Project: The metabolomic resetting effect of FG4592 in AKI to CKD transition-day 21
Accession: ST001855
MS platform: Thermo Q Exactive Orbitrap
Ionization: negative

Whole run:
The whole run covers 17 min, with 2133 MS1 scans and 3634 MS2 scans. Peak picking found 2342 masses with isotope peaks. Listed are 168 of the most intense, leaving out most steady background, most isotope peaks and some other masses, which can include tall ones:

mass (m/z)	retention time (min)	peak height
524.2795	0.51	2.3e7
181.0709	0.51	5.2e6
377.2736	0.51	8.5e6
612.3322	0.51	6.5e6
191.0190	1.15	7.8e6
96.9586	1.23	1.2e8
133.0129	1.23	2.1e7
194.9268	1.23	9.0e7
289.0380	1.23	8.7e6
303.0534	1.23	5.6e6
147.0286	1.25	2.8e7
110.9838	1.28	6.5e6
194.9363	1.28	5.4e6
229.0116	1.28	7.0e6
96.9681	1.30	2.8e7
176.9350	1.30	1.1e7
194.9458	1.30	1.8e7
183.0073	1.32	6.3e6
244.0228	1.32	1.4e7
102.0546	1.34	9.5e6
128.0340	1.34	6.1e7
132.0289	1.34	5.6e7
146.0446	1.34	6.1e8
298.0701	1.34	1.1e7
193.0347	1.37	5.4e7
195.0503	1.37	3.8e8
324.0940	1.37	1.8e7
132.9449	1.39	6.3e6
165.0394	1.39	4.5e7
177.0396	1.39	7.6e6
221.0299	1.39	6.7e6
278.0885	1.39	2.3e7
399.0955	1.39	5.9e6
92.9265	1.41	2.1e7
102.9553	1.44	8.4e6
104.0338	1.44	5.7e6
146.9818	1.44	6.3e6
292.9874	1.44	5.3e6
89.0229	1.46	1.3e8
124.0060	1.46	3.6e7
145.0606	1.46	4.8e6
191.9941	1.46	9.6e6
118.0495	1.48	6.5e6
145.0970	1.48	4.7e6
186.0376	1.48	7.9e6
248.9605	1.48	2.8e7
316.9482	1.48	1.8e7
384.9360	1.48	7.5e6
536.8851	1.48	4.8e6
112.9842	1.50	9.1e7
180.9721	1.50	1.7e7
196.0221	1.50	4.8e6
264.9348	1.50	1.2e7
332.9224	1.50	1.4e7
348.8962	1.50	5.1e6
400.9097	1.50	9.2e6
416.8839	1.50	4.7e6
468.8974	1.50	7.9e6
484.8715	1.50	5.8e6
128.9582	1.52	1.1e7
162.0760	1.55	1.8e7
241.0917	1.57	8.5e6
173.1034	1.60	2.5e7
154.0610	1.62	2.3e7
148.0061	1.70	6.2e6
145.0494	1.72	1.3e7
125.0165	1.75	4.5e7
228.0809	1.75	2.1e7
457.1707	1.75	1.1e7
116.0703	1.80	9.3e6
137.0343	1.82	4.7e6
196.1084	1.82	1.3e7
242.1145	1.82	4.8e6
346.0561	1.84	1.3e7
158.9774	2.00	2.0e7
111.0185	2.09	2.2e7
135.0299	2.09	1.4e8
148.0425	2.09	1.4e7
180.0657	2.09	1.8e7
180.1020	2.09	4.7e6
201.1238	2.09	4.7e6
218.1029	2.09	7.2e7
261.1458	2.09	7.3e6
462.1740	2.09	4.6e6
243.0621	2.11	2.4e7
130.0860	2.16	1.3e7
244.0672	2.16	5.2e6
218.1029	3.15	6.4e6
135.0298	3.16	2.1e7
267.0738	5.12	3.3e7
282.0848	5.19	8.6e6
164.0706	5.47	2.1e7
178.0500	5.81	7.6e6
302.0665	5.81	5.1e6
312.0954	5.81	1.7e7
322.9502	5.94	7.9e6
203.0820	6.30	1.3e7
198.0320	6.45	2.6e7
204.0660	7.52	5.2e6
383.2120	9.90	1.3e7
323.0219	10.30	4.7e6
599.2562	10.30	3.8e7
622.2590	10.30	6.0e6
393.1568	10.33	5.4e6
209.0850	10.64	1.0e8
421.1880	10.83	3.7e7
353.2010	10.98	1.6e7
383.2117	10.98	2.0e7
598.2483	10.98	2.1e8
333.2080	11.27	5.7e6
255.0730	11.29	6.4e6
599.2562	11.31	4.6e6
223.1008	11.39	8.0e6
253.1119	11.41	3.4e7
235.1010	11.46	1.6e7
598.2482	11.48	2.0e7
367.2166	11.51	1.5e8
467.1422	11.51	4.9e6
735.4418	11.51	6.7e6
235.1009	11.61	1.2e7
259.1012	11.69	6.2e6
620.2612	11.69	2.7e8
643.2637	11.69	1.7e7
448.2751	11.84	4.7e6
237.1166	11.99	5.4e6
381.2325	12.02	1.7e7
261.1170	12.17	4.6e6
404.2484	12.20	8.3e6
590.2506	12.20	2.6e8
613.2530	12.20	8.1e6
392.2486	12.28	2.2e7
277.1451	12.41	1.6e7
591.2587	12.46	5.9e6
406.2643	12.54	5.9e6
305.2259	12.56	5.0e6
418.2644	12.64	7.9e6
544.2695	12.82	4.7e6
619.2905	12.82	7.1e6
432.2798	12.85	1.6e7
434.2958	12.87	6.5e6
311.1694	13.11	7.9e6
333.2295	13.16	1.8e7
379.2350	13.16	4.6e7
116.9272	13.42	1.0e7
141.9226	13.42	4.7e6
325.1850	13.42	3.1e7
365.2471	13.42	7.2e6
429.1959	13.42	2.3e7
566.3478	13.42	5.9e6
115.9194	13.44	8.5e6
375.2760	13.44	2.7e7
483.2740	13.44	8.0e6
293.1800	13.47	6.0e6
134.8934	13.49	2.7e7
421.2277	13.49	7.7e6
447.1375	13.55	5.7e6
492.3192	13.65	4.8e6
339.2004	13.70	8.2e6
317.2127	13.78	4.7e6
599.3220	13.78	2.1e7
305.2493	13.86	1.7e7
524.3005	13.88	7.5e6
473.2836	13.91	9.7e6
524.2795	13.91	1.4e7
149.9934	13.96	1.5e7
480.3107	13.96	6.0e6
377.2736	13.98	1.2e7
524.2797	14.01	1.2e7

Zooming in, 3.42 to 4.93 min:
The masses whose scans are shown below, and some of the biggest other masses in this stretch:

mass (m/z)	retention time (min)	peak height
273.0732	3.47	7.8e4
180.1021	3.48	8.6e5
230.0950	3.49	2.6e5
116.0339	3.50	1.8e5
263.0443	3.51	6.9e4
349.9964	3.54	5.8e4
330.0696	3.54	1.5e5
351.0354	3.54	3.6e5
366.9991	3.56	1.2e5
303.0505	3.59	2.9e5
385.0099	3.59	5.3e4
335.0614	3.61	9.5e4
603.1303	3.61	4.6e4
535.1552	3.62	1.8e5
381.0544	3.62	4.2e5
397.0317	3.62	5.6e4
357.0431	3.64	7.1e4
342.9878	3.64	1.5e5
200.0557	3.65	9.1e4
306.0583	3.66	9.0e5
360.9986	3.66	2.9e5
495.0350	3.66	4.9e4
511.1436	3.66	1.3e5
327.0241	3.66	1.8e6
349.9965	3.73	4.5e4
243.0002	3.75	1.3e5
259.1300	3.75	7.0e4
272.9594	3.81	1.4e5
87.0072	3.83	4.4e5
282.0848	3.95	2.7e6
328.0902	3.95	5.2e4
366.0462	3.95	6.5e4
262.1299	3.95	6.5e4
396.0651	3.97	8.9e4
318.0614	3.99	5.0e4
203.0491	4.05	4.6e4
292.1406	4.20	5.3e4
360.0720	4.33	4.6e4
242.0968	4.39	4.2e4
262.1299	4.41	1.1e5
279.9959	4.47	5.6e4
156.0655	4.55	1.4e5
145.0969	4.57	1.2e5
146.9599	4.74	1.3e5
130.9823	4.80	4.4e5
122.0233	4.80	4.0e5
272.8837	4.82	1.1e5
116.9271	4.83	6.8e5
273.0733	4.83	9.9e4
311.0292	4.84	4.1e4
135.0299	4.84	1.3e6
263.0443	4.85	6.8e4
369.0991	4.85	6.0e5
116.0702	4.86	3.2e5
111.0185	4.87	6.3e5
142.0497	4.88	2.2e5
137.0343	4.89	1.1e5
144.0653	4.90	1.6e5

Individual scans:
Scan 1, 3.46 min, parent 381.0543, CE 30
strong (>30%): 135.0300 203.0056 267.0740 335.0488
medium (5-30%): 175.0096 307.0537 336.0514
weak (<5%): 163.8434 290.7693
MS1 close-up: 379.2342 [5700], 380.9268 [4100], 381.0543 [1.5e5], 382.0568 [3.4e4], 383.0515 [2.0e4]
Precursor loses CH2O2 to 335.0488. Tentative formulas, best first: C15H13N2O10- 0.14.

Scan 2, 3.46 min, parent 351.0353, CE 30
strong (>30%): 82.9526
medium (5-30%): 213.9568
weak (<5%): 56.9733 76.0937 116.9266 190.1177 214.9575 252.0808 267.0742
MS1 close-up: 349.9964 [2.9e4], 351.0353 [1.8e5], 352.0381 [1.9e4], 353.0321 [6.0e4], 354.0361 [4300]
Likely inorganic or metal-containing ion. (p = 0.80)

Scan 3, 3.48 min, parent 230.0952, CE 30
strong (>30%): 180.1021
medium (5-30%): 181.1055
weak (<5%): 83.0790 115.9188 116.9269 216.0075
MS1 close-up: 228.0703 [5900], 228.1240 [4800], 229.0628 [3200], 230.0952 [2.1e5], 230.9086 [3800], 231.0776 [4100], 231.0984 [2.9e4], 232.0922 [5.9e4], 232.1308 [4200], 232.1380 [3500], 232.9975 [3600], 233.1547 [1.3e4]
Tentative formulas, best first: C11H17ClNO2- 0.14.

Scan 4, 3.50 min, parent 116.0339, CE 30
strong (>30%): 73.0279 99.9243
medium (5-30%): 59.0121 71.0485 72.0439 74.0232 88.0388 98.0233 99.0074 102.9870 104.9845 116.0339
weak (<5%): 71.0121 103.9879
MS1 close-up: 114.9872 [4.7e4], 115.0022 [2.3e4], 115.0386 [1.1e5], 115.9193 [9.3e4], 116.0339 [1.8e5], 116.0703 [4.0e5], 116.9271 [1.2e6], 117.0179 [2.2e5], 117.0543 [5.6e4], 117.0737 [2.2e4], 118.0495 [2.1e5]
Likely formula C4H7NO3 ([M-H]-, ion C4H6NO3-). (p = 0.96).
Peak formulas, by exact mass: 116.0339 = C4H6NO3- precursor; 99.0074 = C4H3O3-; 98.0233 = C4H4NO2-; 88.0388 = C3H6NO2-; 74.0232 = C2H4NO2-; 73.0279 = C3H5O2-; 72.0439 = C3H6NO-; 59.0121 = C2H3O2-
Structure candidates for C4H7NO3 [M-H]-, most likely first: 0.30 Succinamic acid, NC(=O)CCC(=O)O; 0.05 3-amino-2-methyl-3-oxopropanoic acid, CC(C(N)=O)C(=O)O; 0.65 not listed

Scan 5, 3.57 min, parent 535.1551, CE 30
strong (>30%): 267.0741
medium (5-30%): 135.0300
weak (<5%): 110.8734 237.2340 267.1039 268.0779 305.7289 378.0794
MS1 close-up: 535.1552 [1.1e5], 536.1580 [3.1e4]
Ion formula C20H23N8O10-; adduct and structure open. (p = 0.99)

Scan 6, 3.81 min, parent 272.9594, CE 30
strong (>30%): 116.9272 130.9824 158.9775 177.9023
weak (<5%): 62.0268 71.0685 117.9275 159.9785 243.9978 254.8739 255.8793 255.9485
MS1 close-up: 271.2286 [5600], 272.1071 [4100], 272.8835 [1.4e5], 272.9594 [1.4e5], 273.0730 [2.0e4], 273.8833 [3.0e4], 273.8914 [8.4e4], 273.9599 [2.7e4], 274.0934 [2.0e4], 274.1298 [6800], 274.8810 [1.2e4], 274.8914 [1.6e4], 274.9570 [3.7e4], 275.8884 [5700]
Likely inorganic or metal-containing ion. (p = 0.80) The spectrum may be mixed.

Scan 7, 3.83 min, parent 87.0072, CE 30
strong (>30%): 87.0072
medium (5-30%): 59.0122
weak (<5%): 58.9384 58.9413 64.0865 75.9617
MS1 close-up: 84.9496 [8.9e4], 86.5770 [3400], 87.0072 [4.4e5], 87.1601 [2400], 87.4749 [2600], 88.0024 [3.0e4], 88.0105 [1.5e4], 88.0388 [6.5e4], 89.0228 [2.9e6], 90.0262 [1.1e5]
Precursor loses CO to 59.0122. Fragments with one fitting formula: 59.0122 C2H3O2-.

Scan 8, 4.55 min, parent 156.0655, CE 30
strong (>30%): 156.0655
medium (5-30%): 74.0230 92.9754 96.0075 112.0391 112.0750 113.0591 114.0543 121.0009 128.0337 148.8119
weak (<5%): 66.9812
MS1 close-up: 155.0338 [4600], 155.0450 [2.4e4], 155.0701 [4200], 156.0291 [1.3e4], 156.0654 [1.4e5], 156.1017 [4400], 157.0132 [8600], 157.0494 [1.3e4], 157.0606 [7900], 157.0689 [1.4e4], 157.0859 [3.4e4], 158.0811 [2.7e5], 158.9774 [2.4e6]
Ion formula probably C7H10NO3-. (p = 0.67).
Peak formulas, by exact mass: 156.0655 = C7H10NO3- precursor; 128.0337 = C5H6NO3-; 114.0543 = C5H8NO2-; 113.0591 = C6H9O2-; 112.0750 = C6H10NO-; 112.0391 = C5H6NO2-; 96.0075 = C4H2NO2-; 74.0230 = C2H4NO2-
Structure candidates for C7H11NO3 [M-H]-, most likely first: 0.13 CC(C)=CC(=O)NCC(=O)O; 0.08 Tiglylglycine, CC=C(C)C(=O)NCC(=O)O; 0.79 not listed

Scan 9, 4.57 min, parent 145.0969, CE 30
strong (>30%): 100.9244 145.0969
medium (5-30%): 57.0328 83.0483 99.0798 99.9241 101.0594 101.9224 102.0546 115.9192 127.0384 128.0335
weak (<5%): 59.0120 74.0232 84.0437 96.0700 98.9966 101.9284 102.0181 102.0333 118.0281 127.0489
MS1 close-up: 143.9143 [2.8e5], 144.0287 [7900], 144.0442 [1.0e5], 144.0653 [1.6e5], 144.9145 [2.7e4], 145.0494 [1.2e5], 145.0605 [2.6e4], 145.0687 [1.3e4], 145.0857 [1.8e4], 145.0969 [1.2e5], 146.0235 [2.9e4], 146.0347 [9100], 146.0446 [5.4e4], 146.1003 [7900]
Fragments with one fitting formula: 102.0546 C4H8NO2-, 74.0232 C2H4NO2-, 59.0120 C2H3O2-, 57.0328 C3H5O-. The spectrum may be mixed.

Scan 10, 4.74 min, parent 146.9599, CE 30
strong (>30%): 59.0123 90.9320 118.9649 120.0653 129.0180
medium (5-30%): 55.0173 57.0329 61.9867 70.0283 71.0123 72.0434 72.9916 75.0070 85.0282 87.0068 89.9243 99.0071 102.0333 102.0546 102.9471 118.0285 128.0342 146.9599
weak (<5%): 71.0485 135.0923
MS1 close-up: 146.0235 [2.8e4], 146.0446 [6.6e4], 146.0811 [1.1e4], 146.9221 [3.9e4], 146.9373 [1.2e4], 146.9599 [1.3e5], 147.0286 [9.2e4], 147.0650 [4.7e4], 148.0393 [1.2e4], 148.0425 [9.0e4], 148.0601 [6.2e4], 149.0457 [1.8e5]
Precursor loses CO to 118.9649. Fragments with one fitting formula: 72.9916 C2HO3-. The spectrum may be mixed.

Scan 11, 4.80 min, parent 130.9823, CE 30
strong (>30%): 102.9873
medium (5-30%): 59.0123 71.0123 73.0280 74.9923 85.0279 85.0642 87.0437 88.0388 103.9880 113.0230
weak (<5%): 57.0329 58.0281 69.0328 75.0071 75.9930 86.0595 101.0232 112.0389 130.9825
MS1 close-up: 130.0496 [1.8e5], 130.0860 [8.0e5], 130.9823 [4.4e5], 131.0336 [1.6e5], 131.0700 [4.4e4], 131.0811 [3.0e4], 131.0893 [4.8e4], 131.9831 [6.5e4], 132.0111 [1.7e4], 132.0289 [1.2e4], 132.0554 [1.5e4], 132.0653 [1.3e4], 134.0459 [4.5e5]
Precursor loses CO to 102.9873.

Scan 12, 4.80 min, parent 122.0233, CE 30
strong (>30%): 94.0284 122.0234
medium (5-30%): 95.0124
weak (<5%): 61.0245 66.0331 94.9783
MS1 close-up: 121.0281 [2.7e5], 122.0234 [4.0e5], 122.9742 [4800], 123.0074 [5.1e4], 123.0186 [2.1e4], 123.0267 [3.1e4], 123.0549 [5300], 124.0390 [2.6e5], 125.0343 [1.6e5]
Likely formula C6H5NO2 ([M-H]-, ion C6H4NO2-). (p = 0.89).
Peak formulas, by exact mass: 122.0234 = C6H4NO2- precursor; 95.0124 = C5H3O2-; 94.0284 = C5H4NO-; 66.0331 = C4H4N-

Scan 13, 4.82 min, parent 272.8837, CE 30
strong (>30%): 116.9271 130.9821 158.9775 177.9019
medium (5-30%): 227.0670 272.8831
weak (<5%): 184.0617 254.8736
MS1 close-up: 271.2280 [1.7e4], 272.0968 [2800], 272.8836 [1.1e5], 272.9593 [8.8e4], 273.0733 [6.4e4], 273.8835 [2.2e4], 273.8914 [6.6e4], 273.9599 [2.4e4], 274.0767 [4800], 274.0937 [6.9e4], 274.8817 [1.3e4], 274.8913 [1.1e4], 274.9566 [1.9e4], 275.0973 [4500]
Likely inorganic or metal-containing ion. (p = 0.80) The spectrum may be mixed.

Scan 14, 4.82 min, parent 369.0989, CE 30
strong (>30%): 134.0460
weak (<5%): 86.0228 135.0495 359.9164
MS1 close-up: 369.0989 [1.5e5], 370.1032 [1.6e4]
Tentatively s-adenosyl-l-cysteine, Nc1ncnc2c1ncn2C1OC(CSCC(N)C(=O)O)C(O)C1O (C13H18N6O5S, [M-H]-). A better scan would help confirm this. (p = 0.54).
Structure candidates for C13H18N6O5S [M-H]-, most likely first: 0.54 s-adenosyl-l-cysteine, Nc1ncnc2c1ncn2C1OC(CSCC(N)C(=O)O)C(O)C1O; 0.46 not listed

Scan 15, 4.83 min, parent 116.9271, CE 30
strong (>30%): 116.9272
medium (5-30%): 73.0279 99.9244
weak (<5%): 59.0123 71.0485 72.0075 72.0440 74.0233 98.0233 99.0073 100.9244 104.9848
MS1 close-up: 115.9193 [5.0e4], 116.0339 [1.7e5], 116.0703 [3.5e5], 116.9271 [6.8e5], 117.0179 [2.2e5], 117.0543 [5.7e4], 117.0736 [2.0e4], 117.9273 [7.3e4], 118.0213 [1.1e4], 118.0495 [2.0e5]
Unassigned.

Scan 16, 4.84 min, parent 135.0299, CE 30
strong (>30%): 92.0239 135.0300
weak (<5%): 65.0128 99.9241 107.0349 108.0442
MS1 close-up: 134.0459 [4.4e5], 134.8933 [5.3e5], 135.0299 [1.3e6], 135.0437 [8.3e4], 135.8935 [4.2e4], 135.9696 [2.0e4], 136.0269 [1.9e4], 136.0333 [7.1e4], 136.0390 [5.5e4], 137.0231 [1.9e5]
Ion formula C5H3N4O-; adduct and structure open. (p = 0.98). Likely class: Imidazopyrimidines. A better scan would help confirm this.
Peak formulas, by exact mass: 135.0300 = C5H3N4O- precursor; 107.0349 = C4H3N4-; 92.0239 = C4H2N3-

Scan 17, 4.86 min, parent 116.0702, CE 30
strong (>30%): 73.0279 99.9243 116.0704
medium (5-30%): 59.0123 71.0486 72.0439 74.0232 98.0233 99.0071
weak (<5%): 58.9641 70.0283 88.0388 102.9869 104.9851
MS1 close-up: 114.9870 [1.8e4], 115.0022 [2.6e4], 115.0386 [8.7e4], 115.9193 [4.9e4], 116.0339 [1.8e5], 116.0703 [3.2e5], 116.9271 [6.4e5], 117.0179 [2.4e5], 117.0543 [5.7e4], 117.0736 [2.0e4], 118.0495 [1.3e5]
Likely formula C5H11NO2 ([M-H]-, ion C5H10NO2-). (p = 0.75).
Peak formulas, by exact mass: 116.0704 = C5H10NO2- precursor; 74.0232 = C2H4NO2-; 73.0279 = C3H5O2-; 72.0439 = C3H6NO-; 71.0486 = C4H7O-; 59.0123 = C2H3O2-
Structure candidates for C5H11NO2 [M-H]-, most likely first: 0.09 3-amino-2-methylbutanoic acid, CC(N)C(C)C(=O)O; 0.03 2-methyl-3-(methylamino)propanoic acid, CNCC(C)C(=O)O; 0.88 not listed

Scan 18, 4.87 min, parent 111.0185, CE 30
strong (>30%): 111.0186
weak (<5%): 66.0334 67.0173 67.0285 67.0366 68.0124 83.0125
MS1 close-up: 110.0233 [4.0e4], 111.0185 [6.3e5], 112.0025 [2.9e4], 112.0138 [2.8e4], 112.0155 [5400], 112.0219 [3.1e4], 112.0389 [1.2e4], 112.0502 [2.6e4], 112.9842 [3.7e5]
Likely formula C4H4N2O2 ([M-H]-, ion C4H3N2O2-).

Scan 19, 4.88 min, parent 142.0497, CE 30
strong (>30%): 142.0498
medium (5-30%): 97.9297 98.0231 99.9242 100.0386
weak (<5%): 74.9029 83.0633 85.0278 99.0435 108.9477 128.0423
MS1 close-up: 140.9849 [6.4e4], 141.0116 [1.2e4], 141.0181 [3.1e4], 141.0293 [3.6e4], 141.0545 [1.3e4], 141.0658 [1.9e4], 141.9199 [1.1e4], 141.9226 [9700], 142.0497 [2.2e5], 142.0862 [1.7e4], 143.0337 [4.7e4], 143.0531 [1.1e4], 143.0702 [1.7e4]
Likely formula C6H9NO3 ([M-H]-, ion C6H8NO3-).

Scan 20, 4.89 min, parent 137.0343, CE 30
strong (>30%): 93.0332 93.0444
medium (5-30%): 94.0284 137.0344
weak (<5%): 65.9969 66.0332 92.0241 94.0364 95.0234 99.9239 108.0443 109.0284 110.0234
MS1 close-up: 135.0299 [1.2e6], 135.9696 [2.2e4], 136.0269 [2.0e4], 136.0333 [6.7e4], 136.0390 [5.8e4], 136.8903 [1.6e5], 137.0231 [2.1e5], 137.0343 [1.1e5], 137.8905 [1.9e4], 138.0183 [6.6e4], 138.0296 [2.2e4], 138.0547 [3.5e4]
Likely formula C6H6N2O2 ([M-H]-, ion C6H5N2O2-). The spectrum may be mixed.

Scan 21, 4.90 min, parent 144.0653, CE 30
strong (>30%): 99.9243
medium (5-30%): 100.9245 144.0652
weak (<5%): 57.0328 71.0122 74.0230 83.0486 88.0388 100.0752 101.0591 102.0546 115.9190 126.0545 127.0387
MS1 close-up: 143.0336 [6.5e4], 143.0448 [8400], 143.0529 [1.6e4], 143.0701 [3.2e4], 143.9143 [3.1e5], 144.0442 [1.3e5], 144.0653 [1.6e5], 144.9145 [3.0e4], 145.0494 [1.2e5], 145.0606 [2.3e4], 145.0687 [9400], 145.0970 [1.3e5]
Ion formula C6H10NO3-; adduct and structure open. Much of the strong signal is not assigned to this ion. The spectrum may be mixed.

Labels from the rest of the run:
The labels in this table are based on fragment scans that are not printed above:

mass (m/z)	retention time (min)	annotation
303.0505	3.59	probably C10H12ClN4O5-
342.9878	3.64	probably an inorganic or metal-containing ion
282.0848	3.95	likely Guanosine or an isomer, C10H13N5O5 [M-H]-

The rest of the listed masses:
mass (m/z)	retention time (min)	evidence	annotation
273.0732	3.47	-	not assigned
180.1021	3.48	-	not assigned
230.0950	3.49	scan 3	not assigned
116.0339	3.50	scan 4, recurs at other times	probably C4H7NO3 [M-H]- (perhaps background, or a peak's tail)
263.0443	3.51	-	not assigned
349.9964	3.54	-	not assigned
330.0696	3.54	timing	probably [M+NO3]- of the molecule that gives 303.0505 (C10H12N4O5)
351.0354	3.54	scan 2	probably an inorganic or metal-containing ion
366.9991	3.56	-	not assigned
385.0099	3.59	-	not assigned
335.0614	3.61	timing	probably [M-H+HCOONa]- of the molecule that gives 303.0505 (C10H12N4O5)
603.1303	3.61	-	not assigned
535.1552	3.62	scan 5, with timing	probably [2M-H]- of the molecule that gives 303.0505 (C10H12N4O5)
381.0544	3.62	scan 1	not assigned
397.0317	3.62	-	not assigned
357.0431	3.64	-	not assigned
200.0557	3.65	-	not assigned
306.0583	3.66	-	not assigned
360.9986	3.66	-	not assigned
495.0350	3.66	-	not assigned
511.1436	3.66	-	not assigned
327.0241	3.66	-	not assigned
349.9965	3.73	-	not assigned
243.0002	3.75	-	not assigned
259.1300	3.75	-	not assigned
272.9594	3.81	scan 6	probably an inorganic or metal-containing ion
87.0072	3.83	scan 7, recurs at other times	not assigned (perhaps background, or a peak's tail)
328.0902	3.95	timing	probably [M+HCOO]- of the molecule that gives 282.0848 (likely Guanosine or an isomer)
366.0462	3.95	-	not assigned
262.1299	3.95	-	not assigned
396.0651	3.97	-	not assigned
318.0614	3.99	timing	probably [M+Cl]- of the molecule that gives 282.0848 (likely Guanosine or an isomer)
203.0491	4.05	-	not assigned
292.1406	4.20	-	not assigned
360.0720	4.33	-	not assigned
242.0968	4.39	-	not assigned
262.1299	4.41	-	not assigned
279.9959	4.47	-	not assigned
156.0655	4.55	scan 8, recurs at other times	tentatively C7H10NO3- (perhaps background, or a peak's tail)
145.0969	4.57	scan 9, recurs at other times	not assigned (perhaps background, or a peak's tail)
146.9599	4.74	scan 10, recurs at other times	not assigned (perhaps background, or a peak's tail)
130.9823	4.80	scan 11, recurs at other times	not assigned (perhaps background, or a peak's tail)
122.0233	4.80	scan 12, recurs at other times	probably C6H5NO2 [M-H]- (perhaps background, or a peak's tail)
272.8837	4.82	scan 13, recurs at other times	probably an inorganic or metal-containing ion (perhaps background, or a peak's tail)
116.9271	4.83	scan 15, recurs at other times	not assigned (perhaps background, or a peak's tail)
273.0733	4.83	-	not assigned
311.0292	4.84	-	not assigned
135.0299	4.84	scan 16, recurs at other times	probably C5H3N4O- (perhaps background, or a peak's tail)
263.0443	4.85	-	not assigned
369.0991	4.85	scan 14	tentatively s-adenosyl-l-cysteine, C13H18N6O5S [M-H]-
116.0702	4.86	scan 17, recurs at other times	probably C5H11NO2 [M-H]- (perhaps background, or a peak's tail)
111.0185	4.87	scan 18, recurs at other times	probably C4H4N2O2 [M-H]- (perhaps background, or a peak's tail)
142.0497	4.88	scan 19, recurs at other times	probably C6H9NO3 [M-H]- (perhaps background, or a peak's tail)
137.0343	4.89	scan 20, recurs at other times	probably C6H6N2O2 [M-H]- (the spectrum may be mixed) (perhaps background, or a peak's tail)
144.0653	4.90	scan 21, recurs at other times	probably C6H10NO3- (the spectrum may be mixed) (perhaps background, or a peak's tail)

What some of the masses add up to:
- At 3.59 min, 4 masses probably come from one molecule, C10H12N4O5: 303.0505 [M+Cl]-, 330.0696 [M+NO3]-, 335.0614 [M-H+HCOONa]- and 535.1552 [2M-H]-.
- At 3.95 min, 3 masses probably come from one molecule, likely Guanosine or an isomer (C10H13N5O5): 282.0848 [M-H]-, 328.0902 [M+HCOO]- and 318.0614 [M+Cl]-.